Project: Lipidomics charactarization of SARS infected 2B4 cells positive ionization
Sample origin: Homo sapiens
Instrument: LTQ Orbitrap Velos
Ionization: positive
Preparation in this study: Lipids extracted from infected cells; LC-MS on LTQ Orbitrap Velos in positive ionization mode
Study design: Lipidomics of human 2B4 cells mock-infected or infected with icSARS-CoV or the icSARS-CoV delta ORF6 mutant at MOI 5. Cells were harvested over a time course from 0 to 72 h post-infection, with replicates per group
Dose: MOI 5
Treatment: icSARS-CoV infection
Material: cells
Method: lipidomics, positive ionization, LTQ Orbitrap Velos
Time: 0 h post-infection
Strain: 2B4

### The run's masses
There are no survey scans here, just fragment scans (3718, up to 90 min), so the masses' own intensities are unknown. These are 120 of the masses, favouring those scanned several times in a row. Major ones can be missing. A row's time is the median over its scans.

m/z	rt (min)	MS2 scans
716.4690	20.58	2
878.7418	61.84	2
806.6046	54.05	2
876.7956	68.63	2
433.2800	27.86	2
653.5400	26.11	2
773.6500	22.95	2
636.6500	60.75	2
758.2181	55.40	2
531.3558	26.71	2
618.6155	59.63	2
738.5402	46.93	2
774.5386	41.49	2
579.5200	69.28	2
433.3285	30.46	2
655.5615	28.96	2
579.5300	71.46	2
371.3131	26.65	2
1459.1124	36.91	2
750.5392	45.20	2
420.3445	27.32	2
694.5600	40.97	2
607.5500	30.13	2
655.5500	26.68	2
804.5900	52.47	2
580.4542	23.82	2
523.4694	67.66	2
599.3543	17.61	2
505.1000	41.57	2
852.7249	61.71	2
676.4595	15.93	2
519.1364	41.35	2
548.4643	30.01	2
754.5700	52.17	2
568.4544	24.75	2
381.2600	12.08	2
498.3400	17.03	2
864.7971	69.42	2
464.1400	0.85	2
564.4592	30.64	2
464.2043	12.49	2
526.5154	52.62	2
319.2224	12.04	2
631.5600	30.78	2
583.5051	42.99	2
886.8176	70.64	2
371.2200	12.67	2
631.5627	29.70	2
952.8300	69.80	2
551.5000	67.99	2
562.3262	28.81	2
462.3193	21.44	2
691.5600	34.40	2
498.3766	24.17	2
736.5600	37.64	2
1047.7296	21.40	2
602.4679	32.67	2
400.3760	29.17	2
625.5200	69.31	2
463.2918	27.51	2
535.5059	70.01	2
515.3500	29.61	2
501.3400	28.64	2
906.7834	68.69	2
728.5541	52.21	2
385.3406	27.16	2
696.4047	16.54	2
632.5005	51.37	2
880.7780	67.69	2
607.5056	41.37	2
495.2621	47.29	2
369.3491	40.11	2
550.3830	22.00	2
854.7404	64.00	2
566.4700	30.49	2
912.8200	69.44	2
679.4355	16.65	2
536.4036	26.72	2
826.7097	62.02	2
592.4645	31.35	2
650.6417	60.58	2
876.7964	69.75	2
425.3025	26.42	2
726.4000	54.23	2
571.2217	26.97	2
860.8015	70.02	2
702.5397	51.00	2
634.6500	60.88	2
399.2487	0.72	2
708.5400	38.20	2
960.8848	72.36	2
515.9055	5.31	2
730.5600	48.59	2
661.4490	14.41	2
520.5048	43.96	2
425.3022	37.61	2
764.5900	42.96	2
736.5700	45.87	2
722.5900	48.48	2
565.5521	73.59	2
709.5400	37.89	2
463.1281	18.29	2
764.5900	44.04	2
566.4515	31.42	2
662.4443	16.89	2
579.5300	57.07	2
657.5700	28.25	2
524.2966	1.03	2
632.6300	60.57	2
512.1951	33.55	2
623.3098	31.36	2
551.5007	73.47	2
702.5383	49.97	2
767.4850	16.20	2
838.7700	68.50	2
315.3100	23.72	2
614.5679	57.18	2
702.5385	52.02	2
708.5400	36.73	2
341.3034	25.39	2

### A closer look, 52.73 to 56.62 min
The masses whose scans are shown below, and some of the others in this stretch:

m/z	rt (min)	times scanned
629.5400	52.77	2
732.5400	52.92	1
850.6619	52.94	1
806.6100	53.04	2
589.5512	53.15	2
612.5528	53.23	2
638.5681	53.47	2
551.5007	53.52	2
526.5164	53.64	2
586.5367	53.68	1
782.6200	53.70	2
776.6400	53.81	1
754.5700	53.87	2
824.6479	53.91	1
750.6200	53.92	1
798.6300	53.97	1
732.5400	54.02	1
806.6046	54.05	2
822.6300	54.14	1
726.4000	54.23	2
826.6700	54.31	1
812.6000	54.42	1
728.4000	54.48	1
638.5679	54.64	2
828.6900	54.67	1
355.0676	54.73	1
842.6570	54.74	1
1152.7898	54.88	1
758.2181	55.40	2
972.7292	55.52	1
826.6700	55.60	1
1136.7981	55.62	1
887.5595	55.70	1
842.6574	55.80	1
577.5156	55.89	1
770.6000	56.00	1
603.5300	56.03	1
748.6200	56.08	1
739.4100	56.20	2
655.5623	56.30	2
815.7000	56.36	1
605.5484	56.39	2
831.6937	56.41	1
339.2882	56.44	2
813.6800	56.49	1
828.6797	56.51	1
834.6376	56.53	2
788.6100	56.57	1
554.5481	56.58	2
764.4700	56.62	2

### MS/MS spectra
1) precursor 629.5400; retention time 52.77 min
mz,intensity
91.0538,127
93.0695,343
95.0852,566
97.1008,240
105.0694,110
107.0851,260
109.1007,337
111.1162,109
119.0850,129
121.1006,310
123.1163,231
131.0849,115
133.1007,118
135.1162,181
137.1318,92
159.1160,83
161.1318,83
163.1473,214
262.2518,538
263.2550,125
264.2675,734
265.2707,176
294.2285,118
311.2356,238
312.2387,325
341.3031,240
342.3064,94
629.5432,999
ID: By mass alone: 163.1473 C12H19+, 161.1318 C12H17+, 159.1160 C12H15+, 137.1318 C10H17+, 135.1162 C10H15+, 133.1007 C10H13+, 131.0849 C10H11+, 123.1163 C9H15+, 121.1006 C9H13+, 119.0850 C9H11+, 111.1162 C8H15+, 109.1007 C8H13+, 107.0851 C8H11+, 105.0694 C8H9+, 97.1008 C7H13+, 95.0852 C7H11+, 93.0695 C7H9+, 91.0538 C7H7+. Ranked ion formulas (unconfirmed): C36H73N2O6+ 0.18.

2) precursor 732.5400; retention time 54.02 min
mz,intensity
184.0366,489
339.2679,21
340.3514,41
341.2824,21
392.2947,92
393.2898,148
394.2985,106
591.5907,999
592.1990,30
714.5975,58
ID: Ranked ion formulas (unconfirmed): C40H80NO6P2+ 0.25.

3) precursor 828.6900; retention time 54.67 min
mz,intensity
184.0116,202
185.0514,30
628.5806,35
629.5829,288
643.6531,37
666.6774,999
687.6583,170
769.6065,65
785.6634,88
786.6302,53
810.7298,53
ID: Tentative composition C48H94NO9+. This scan alone may not settle the call.

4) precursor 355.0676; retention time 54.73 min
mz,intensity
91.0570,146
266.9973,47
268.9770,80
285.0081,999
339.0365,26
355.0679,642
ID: Reads as siloxane background ion.

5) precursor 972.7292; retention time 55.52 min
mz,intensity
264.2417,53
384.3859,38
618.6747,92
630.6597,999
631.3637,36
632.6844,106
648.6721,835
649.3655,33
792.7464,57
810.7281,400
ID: Tentative composition C54H102NO13+. This scan alone may not settle the call.

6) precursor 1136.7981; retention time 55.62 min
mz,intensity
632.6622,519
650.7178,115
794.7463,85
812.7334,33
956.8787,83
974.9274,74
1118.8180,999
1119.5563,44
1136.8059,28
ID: Tentative composition C60H114NO18+. This scan alone may not settle the call. Much of the strong signal is not assigned to this ion.

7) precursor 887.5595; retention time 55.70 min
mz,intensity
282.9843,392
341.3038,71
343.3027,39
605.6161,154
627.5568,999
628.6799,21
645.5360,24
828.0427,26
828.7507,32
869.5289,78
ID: Tentative composition C47H84O13P+. This scan alone may not settle the call.

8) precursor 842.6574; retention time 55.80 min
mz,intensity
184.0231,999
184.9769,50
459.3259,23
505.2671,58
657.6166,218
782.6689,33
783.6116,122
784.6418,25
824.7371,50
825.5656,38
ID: Tentative composition C48H93NO8P+.
Peak assignments: 184.0231 C7H6NO5+ | 657.6166 C44H81O3+ | 783.6116 C45H86NO7P+•

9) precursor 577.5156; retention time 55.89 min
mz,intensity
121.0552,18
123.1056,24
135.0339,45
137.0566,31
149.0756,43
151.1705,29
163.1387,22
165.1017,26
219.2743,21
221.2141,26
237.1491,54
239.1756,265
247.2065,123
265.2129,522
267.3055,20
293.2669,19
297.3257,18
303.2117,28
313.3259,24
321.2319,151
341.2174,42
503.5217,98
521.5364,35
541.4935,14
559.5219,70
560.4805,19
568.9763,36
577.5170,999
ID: Tentative composition C37H69O4+. This scan alone may not settle the call.

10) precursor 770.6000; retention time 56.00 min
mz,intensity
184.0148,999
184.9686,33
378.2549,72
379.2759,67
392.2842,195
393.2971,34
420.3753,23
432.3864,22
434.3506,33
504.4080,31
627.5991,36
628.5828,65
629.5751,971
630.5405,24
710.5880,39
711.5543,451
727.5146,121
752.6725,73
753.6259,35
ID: Tentative composition C42H86NNaO7P+. This ion alone may not settle the call.

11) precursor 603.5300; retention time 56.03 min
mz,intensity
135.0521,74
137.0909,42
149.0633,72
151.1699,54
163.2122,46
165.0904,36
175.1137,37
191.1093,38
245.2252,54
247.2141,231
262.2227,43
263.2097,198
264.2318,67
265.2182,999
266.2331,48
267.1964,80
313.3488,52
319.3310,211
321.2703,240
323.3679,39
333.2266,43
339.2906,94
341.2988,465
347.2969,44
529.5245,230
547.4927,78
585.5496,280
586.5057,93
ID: Composition C39H71O4+; not identified further. This scan alone may not settle the call.

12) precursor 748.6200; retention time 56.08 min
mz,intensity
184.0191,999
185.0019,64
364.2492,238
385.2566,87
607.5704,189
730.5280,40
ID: Tentative composition C42H87NO7P+. This scan alone may not settle the call. Much of the strong signal is not assigned to this ion.

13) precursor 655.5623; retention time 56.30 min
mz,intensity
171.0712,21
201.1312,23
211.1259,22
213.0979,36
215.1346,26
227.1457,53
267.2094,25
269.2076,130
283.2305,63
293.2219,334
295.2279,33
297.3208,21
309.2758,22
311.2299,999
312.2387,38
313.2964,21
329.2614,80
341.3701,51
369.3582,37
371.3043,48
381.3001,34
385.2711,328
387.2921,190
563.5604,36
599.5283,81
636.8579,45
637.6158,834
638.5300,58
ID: Tentative composition C43H75O4+. Much of the strong signal is not assigned to this ion.

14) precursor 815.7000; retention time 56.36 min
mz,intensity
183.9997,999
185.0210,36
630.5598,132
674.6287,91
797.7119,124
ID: Tentatively the lipid SM 42:1;O2 (C47H95N2O6P, [M+H]+).
Peak assignments: 183.9997 C3H7NO6P+

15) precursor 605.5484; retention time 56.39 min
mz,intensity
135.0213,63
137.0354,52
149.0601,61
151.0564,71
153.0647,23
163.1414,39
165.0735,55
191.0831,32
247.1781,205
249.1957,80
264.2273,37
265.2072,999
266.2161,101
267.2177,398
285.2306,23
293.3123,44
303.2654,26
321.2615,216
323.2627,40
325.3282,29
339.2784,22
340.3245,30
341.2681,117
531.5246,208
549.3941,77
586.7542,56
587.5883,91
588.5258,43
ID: Composition C39H73O4+; not identified further. This scan alone may not settle the call.

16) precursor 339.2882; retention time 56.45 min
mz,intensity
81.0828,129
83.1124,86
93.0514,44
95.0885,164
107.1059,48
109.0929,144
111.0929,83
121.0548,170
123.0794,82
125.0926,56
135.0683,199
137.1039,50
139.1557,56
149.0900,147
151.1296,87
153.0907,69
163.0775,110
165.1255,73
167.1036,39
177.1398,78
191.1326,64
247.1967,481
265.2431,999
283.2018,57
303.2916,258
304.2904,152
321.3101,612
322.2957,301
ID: Composition C21H39O3+; not identified further. This scan alone may not settle the call. Much of the strong signal is not assigned to this ion.

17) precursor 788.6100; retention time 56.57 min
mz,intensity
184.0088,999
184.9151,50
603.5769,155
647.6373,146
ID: Tentative composition C44H87NO8P+. This scan alone may not settle the call.

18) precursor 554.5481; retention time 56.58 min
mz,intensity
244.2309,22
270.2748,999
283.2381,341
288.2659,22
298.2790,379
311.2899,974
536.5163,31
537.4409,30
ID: Tentative composition C35H72NO3+. This scan alone may not settle the call.

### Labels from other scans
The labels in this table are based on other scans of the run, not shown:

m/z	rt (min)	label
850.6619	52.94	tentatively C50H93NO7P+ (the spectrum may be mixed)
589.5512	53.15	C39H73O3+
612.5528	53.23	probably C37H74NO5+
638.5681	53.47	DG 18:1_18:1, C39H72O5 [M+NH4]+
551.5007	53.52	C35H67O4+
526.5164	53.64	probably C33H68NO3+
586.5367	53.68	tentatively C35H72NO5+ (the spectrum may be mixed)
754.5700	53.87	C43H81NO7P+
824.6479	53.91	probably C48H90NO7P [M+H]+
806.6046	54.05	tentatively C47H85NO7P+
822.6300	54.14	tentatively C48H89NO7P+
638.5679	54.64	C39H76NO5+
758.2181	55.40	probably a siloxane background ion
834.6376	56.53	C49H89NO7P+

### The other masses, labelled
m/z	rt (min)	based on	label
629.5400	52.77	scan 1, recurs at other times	unknown (perhaps background, or a peak's tail)
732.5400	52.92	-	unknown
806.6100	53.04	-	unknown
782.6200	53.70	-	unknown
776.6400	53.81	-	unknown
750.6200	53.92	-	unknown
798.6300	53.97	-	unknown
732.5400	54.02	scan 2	unknown
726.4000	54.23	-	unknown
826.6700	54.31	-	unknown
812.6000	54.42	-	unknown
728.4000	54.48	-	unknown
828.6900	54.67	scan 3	tentatively C48H94NO9+
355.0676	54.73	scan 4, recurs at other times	probably a siloxane background ion (perhaps background, or a peak's tail)
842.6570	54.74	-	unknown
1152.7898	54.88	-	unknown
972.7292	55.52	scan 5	tentatively C54H102NO13+
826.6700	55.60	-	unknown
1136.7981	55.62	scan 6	tentatively C60H114NO18+ (the spectrum may be mixed)
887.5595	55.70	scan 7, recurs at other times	tentatively C47H84O13P+ (perhaps background, or a peak's tail)
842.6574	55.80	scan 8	tentatively C48H93NO8P+
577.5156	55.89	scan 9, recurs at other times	tentatively C37H69O4+ (perhaps background, or a peak's tail)
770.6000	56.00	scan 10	tentatively C42H86NNaO7P+
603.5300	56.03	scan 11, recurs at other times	probably C39H71O4+ (perhaps background, or a peak's tail)
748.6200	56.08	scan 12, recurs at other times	tentatively C42H87NO7P+ (the spectrum may be mixed) (perhaps background, or a peak's tail)
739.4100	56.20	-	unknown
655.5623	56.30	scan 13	tentatively C43H75O4+ (the spectrum may be mixed)
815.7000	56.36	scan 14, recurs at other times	tentatively SM 42:1;O2, C47H95N2O6P [M+H]+ (perhaps background, or a peak's tail)
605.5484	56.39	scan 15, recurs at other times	probably C39H73O4+ (perhaps background, or a peak's tail)
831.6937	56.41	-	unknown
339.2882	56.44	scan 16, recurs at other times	probably C21H39O3+ (the spectrum may be mixed) (perhaps background, or a peak's tail)
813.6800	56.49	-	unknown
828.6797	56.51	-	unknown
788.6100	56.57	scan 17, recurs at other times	tentatively C44H87NO8P+ (perhaps background, or a peak's tail)
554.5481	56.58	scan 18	tentatively C35H72NO3+
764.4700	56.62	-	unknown